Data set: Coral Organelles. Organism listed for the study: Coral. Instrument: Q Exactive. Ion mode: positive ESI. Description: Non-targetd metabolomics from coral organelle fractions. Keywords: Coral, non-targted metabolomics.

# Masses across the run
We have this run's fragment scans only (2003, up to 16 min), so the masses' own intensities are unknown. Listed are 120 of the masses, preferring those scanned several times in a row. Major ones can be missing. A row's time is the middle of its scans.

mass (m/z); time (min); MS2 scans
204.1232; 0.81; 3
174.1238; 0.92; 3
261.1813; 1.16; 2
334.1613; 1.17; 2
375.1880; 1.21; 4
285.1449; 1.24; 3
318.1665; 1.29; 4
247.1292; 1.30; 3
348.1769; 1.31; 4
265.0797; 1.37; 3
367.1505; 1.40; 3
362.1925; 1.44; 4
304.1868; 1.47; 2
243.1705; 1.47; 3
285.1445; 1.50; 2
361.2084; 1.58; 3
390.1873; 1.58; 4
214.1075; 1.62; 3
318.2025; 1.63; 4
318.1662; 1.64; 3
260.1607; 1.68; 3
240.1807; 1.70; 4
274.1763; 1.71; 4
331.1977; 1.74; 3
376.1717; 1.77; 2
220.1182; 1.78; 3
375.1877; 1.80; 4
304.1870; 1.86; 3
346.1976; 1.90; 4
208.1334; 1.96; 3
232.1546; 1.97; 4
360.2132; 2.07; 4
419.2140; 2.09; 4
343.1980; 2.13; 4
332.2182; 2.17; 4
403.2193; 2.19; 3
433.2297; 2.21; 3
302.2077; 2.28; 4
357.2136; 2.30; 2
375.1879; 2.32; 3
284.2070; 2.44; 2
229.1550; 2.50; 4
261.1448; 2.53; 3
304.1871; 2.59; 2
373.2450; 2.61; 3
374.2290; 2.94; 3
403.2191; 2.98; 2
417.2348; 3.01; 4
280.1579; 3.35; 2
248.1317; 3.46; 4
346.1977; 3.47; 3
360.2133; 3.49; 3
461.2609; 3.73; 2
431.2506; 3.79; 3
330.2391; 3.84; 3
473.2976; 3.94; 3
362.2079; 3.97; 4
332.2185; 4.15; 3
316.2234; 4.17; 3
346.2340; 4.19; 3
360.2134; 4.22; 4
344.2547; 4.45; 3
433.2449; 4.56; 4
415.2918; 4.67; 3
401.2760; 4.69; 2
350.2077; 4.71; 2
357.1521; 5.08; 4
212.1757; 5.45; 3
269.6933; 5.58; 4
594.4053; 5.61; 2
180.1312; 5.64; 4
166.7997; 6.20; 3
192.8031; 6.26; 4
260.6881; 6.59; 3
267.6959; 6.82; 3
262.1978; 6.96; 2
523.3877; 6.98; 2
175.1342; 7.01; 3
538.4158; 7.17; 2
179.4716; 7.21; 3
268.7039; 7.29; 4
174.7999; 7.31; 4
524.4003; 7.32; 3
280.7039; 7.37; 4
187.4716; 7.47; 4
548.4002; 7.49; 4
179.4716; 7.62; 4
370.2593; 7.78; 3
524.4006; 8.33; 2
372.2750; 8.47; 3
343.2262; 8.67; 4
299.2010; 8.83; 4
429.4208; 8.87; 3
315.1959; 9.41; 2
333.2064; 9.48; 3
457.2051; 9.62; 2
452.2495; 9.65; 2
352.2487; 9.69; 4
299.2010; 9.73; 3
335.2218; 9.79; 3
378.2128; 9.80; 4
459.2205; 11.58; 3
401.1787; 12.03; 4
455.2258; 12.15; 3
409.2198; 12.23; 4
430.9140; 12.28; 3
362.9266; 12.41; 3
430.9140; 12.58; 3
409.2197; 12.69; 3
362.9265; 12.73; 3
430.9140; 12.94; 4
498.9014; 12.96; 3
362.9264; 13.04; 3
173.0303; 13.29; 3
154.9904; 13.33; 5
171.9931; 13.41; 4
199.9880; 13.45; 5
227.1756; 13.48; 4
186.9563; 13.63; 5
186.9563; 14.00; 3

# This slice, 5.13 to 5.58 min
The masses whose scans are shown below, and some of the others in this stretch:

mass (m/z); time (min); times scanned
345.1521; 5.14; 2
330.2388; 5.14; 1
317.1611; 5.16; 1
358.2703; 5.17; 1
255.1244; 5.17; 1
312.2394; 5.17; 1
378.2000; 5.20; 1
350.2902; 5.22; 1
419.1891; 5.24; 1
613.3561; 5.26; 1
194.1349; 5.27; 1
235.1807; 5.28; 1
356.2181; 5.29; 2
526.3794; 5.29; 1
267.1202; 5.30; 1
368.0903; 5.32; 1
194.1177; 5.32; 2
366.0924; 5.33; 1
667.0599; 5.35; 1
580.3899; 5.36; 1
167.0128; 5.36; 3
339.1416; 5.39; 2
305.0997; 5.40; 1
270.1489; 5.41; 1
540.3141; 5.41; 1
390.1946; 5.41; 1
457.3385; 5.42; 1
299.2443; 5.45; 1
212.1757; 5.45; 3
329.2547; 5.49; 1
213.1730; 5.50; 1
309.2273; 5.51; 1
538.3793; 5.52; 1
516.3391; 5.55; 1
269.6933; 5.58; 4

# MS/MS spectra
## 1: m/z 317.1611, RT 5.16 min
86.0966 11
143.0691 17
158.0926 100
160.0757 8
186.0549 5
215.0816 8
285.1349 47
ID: C16H21N4O3+ fits the precursor's mass; [M+H]+ of C16H20N4O3. Structure not assigned.
Peak formulas, by exact mass: 285.1349 C15H17N4O2+ | 215.0816 C12H11N2O2+ | 186.0549 C11H8NO2+ | 160.0757 C10H10NO+ | 158.0926 C6H12N3O2+ | 86.0966 C5H12N+

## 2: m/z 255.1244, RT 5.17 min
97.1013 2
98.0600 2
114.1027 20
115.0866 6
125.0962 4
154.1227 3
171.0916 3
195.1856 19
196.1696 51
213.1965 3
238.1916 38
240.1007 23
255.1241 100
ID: Small ions: 171.0916 C11H11N2+, 154.1227 C9H16NO+, 125.0962 C8H13O+, 115.0866 C5H11N2O+, 114.1027 C5H12N3+.

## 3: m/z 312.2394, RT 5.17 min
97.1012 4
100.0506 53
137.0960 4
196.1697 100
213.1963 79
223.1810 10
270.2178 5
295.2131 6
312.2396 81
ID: Candidate ion formulas, none certain: C15H30N5O2+ 0.89. Top candidate: [M+H]+ of C15H29N5O2. If C15H30N5O2+: peaks explained: 295.2131 C15H27N4O2+, 270.2178 C14H28N3O2+, 223.1810 C13H23N2O+, 213.1963 C12H25N2O+, 196.1697 C12H22NO+, 137.0960 C9H13O+, 100.0506 C3H6N3O+, 97.1012 C7H13+.

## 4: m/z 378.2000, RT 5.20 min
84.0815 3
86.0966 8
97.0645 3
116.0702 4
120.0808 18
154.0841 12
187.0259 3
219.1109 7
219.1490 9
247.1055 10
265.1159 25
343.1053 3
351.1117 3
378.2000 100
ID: C17H29N3NaO5+; most likely C17H29N3O5 as [M+Na]+. No structure assigned.
Candidates for C17H29N3O5 [M+Na]+, with the chance of each: CC(C)CC(NC(=O)C(CC(C)C)NC(=O)C1CCC(=O)N1)C(=O)O (in silico): 0.05 | CCC(C)C(NC(=O)C1CCC(=O)N1)C(=O)NC(CC(C)C)C(=O)O (in silico): 0.04 | CCC(C)C(NC(=O)C(NC(=O)C1CCC(=O)N1)C(C)CC)C(=O)O (in silico): 0.03 | CCC(C)C(NC(=O)C(CC(C)C)NC(=O)C1CCC(=O)N1)C(=O)O (in silico): 0.03 | other: 0.85
Peak formulas, by exact mass: 378.2000 precursor | 265.1159 C11H18N2NaO4+ | 247.1055 C11H16N2NaO3+ | 219.1490 C13H19N2O+ | 219.1109 C10H16N2NaO2+ | 154.0841 C6H13NNaO2+ | 120.0808 C8H10N+ | 116.0702 C5H10NO2+ | 97.0645 C6H9O+ | 86.0966 C5H12N+ | 84.0815 C5H10N+

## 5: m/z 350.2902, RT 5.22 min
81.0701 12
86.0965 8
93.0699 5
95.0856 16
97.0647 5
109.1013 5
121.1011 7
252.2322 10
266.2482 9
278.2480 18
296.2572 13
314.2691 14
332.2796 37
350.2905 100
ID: C18H40NO5+; most likely C18H39NO5 as [M+H]+. No structure assigned.
Peak formulas, by exact mass: 350.2905 precursor | 332.2796 C18H38NO4+ | 314.2691 C18H36NO3+ | 278.2480 C18H32NO+ | 266.2482 C17H32NO+ | 252.2322 C16H30NO+ | 121.1011 C9H13+ | 109.1013 C8H13+ | 97.0647 C6H9O+ | 95.0856 C7H11+ | 93.0699 C7H9+ | 86.0965 C5H12N+ | 81.0701 C6H9+

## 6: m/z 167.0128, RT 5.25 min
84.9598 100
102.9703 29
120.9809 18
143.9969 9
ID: Reads as inorganic or metal-containing ion.

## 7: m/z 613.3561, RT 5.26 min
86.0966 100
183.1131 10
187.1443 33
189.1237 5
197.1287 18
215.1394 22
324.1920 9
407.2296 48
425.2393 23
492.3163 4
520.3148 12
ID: Small ions: 86.0966 C5H12N+. Possible markers: 86.0966 (leucine or isoleucine immonium).

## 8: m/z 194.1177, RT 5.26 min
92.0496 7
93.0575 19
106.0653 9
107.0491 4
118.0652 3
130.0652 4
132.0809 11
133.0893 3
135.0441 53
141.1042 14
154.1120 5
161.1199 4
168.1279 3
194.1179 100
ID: Composition C11H16NO2+; not identified further.
Peak formulas, by exact mass: 194.1179 precursor | 135.0441 C8H7O2+ | 132.0809 C9H10N+ | 130.0652 C9H8N+ | 118.0652 C8H8N+ | 107.0491 C7H7O+ | 106.0653 C7H8N+ | 93.0575 C6H7N+• | 92.0496 C6H6N+

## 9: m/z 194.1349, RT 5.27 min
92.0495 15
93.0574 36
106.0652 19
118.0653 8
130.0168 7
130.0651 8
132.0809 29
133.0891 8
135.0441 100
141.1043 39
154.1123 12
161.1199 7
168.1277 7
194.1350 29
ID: No annotation.

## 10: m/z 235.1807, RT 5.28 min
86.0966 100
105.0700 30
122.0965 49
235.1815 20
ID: C14H23N2O+; most likely C14H22N2O as [M+H]+. No structure assigned. Class: Carboxylic acids and derivatives.
Peak formulas, by exact mass: 235.1815 precursor | 122.0965 C8H12N+ | 105.0700 C8H9+ | 86.0966 C5H12N+

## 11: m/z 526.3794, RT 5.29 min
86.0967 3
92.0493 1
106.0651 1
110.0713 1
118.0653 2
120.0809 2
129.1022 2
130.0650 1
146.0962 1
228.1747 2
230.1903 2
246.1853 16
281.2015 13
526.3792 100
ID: Small ions: 146.0962 C10H12N+, 130.0650 C9H8N+, 129.1022 C6H13N2O+, 120.0809 C8H10N+, 118.0653 C8H8N+, 110.0713 C5H8N3+, 106.0651 C7H8N+, 92.0493 C6H6N+, 86.0967 C5H12N+. Possible markers: 86.0967 (leucine or isoleucine immonium). Candidate ion formulas, none certain: C35H48N3O+ 0.12.

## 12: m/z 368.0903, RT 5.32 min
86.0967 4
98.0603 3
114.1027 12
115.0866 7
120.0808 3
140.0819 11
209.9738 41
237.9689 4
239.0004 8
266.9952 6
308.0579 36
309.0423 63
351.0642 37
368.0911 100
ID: Neutral losses: NH3 to 351.0642. Small ions: 140.0819 C6H10N3O+, 115.0866 C5H11N2O+, 114.1027 C5H12N3+, 86.0967 C5H12N+. Candidate ion formulas, none certain: C18H15ClN5O2+ 0.35; C15H18N3O6S+ 0.20.

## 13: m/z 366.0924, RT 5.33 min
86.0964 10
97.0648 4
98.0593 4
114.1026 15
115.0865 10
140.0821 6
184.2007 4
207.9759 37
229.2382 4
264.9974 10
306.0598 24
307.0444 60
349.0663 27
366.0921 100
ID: C15H21BrN5O+; most likely C15H20BrN5O as [M+H]+. No structure assigned. Class: Indoles and derivatives.
Candidates for C15H20BrN5O [M+H]+, with the chance of each: N=C(N)NCCCCNC(=O)Cc1c[nH]c2cc(Br)ccc12 (in silico): 0.20 | other: 0.80
Peak formulas, by exact mass: 366.0921 precursor | 349.0663 C15H18BrN4O+ | 307.0444 C14H16BrN2O+ | 306.0598 C14H17BrN3+ | 264.9974 C11H10BrN2O+ | 207.9759 C9H7BrN+ | 140.0821 C6H10N3O+ | 115.0865 C5H11N2O+ | 114.1026 C5H12N3+ | 98.0593 C5H8NO+ | 97.0648 C6H9O+ | 86.0964 C5H12N+

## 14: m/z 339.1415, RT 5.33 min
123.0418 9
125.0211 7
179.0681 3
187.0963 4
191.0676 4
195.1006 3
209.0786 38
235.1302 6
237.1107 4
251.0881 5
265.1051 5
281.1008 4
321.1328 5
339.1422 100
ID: C15H24NaO7+; most likely C15H24O7 as [M+Na]+. No structure assigned.
Peak formulas, by exact mass: 339.1422 precursor | 265.1051 C12H18NaO5+ | 237.1107 C11H18NaO4+ | 235.1302 C12H20NaO3+ | 209.0786 C9H14NaO4+ | 191.0676 C9H12NaO3+ | 187.0963 C9H15O4+ | 179.0681 C8H12NaO3+ | 125.0211 C4H6NaO3+ | 123.0418 C5H8NaO2+

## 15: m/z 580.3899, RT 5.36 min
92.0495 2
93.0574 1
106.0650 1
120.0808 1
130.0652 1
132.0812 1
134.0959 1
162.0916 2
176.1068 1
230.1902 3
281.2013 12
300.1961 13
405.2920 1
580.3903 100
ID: Small ions: 132.0812 C9H10N+, 130.0652 C9H8N+, 120.0808 C8H10N+, 106.0650 C7H8N+, 92.0495 C6H6N+.

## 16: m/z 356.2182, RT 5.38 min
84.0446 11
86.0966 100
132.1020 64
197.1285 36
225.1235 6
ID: Composition C17H30N3O5+; not identified further.
Peak formulas, by exact mass: 225.1235 C11H17N2O3+ | 197.1285 C10H17N2O2+ | 132.1020 C6H14NO2+ | 86.0966 C5H12N+ | 84.0446 C4H6NO+

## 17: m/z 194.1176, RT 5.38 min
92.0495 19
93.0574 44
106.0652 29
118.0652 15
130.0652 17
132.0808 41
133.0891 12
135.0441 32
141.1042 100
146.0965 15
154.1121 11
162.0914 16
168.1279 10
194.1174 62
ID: Composition C11H16NO2+; not identified further.
Peak formulas, by exact mass: 194.1174 precursor | 162.0914 C10H12NO+ | 146.0965 C10H12N+ | 135.0441 C8H7O2+ | 133.0891 C9H11N+• | 132.0808 C9H10N+ | 130.0652 C9H8N+ | 118.0652 C8H8N+ | 106.0652 C7H8N+ | 93.0574 C6H7N+• | 92.0495 C6H6N+

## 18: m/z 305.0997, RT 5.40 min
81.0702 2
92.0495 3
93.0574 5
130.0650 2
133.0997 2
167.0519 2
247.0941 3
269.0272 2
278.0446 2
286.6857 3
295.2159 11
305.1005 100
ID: Small ions: 130.0650 C9H8N+, 92.0495 C6H6N+, 81.0702 C6H9+. Possible markers: 130.0650 (indole methylene).

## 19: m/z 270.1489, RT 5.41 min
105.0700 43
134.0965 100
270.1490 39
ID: C17H20NO2+; most likely C17H19NO2 as [M+H]+. No structure assigned.
Candidates for C17H19NO2 [M+H]+, with the chance of each: 4-[2-(3-phenylprop-2-enylamino)ethyl]benzene-1,2-diol, Oc1ccc(CCNCC=Cc2ccccc2)cc1O: 0.26 | 3-phenyl-2-(2-phenylethylamino)propanoic acid, O=C(O)C(Cc1ccccc1)NCCc1ccccc1: 0.08 | 2-phenyl-3-(2-phenylethylamino)propanoic acid, O=C(O)C(CNCCc1ccccc1)c1ccccc1: 0.07 | other: 0.59
Peak formulas, by exact mass: 270.1490 precursor | 134.0965 C9H12N+ | 105.0700 C8H9+

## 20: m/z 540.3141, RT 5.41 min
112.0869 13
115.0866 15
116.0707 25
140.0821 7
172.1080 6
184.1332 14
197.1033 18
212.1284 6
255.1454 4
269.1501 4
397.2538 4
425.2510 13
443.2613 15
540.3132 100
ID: C24H42N7O7+; most likely C24H41N7O7 as [M+H]+. No structure assigned.
Peak formulas, by exact mass: 540.3132 precursor | 443.2613 C19H35N6O6+ | 425.2510 C19H33N6O5+ | 269.1501 C13H21N2O4+ | 255.1454 C11H19N4O3+ | 212.1284 C11H18NO3+ | 197.1033 C8H13N4O2+ | 184.1332 C10H18NO2+ | 172.1080 C7H14N3O2+ | 140.0821 C6H10N3O+ | 116.0707 C5H10NO2+ | 115.0866 C5H11N2O+ | 112.0869 C5H10N3+

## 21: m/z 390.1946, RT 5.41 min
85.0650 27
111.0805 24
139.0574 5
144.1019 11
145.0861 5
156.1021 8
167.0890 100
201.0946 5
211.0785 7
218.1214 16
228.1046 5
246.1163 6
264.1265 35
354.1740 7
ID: Tentative composition C18H32NO6S+.
Peak formulas, by exact mass: 354.1740 C18H28NO4S+ | 264.1265 C11H22NO4S+ | 246.1163 C11H20NO3S+ | 228.1046 C11H18NO2S+ | 218.1214 C10H20NO2S+ | 211.0785 C11H15O2S+ | 201.0946 C10H17O2S+ | 167.0890 C10H15S+ | 156.1021 C8H14NO2+ | 145.0861 C7H13O3+ | 144.1019 C7H14NO2+ | 139.0574 C8H11S+ | 111.0805 C7H11O+ | 85.0650 C5H9O+

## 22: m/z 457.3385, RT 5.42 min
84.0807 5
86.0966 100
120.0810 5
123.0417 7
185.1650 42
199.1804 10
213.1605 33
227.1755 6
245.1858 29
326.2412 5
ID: C23H45N4O5+; most likely C23H44N4O5 as [M+H]+. No structure assigned.
Peak formulas, by exact mass: 245.1858 C12H25N2O3+ | 227.1755 C12H23N2O2+ | 213.1605 C11H21N2O2+ | 199.1804 C11H23N2O+ | 185.1650 C10H21N2O+ | 120.0810 C8H10N+ | 86.0966 C5H12N+ | 84.0807 C5H10N+

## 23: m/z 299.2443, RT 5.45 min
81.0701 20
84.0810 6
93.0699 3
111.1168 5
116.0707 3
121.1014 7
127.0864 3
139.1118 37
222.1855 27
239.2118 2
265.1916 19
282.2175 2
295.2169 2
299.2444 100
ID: C15H31N4O2+ fits the precursor's mass; [M+H]+ of C15H30N4O2. Structure not assigned.
Peak formulas, by exact mass: 299.2444 precursor | 282.2175 C15H28N3O2+ | 239.2118 C14H27N2O+ | 222.1855 C14H24NO+ | 139.1118 C9H15O+ | 127.0864 C6H11N2O+ | 121.1014 C9H13+ | 116.0707 C5H10NO2+ | 111.1168 C8H15+ | 93.0699 C7H9+ | 84.0810 C5H10N+ | 81.0701 C6H9+

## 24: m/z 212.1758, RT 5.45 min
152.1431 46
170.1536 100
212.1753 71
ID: Composition C11H22N3O+; not identified further.
Peak formulas, by exact mass: 212.1753 precursor | 170.1536 C10H20NO+ | 152.1431 C10H18N+

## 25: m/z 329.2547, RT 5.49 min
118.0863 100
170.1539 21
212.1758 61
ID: Candidate ion formulas, none certain: C16H33N4O3+ 0.74. Top candidate: [M+H]+ of C16H32N4O3. If C16H33N4O3+: assigned product ions: 212.1758 C11H22N3O+, 170.1539 C10H20NO+, 118.0863 C5H12NO2+.

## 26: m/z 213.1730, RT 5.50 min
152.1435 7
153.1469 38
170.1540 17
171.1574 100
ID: Small ions: 170.1540 C10H20NO+, 152.1435 C10H18N+.

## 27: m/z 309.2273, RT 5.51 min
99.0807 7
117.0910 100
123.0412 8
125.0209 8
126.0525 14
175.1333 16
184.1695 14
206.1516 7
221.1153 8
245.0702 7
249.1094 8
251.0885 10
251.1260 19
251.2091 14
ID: C15H33O6+; most likely C15H32O6 as [M+H]+. No structure assigned. A better scan would help confirm this.
Candidates for C15H32O6 [M+H]+, with the chance of each: PPG (5), CC(O)COC(C)COC(C)COC(C)COC(C)CO: 0.24 | OCCCOCCCOCCCOCCCOCCCO: 0.05 | CC(O)COCC(C)OC(C)COCC(C)OC(C)CO: 0.05 | COC(C)COCC(C)OCCOC(C)COCC(C)O: 0.03 | other: 0.63
Peak formulas, by exact mass: 175.1333 C9H19O3+ | 117.0910 C6H13O2+ | 99.0807 C6H11O+

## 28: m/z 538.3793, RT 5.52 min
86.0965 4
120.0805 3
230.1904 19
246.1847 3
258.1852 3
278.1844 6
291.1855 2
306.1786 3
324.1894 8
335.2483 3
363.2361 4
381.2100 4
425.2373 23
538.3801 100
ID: Small ions: 120.0805 C8H10N+, 86.0965 C5H12N+. Possible markers: 86.0965 (leucine or isoleucine immonium).

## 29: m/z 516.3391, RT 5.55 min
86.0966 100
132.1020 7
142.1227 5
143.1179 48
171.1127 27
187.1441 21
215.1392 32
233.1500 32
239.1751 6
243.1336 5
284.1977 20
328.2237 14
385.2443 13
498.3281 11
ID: C24H46N5O7+; most likely C24H45N5O7 as [M+H]+. No structure assigned. Class: Carboxylic acids and derivatives.
Peak formulas, by exact mass: 498.3281 C24H44N5O6+ | 385.2443 C18H33N4O5+ | 328.2237 C16H30N3O4+ | 284.1977 C14H26N3O3+ | 243.1336 C11H19N2O4+ | 239.1751 C13H23N2O2+ | 233.1500 C10H21N2O4+ | 215.1392 C10H19N2O3+ | 187.1441 C9H19N2O2+ | 171.1127 C8H15N2O2+ | 143.1179 C7H15N2O+ | 142.1227 C8H16NO+ | 132.1020 C6H14NO2+ | 86.0966 C5H12N+

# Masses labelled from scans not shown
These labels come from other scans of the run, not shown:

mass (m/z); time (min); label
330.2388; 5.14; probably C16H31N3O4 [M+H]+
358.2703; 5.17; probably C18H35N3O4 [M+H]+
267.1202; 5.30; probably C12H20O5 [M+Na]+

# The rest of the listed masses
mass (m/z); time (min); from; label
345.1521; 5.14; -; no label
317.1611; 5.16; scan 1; probably C16H20N4O3 [M+H]+
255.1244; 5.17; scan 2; no label
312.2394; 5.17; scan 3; no label
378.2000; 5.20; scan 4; probably C17H29N3O5 [M+Na]+
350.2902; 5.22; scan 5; probably C18H39NO5 [M+H]+
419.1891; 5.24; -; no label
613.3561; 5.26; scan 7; no label
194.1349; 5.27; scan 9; no label
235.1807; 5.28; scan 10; probably C14H22N2O [M+H]+
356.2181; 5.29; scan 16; C17H30N3O5+
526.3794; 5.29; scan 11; no label
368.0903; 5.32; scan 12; no label
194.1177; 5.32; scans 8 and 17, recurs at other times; C11H16NO2+ (perhaps background, or a peak's tail)
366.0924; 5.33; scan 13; probably C15H20BrN5O [M+H]+
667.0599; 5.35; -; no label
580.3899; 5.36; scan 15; no label
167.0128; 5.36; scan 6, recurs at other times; probably an inorganic or metal-containing ion (perhaps background, or a peak's tail)
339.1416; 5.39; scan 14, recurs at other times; probably C15H24O7 [M+Na]+ (perhaps background, or a peak's tail)
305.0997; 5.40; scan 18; no label
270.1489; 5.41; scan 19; probably C17H19NO2 [M+H]+
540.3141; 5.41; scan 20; probably C24H41N7O7 [M+H]+
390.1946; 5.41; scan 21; tentatively C18H32NO6S+
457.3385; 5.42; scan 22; probably C23H44N4O5 [M+H]+
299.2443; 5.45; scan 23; probably C15H30N4O2 [M+H]+
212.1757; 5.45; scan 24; C11H22N3O+
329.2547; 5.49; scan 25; no label
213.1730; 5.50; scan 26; no label
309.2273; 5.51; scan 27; probably C15H32O6 [M+H]+
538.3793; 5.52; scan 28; no label
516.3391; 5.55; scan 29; probably C24H45N5O7 [M+H]+
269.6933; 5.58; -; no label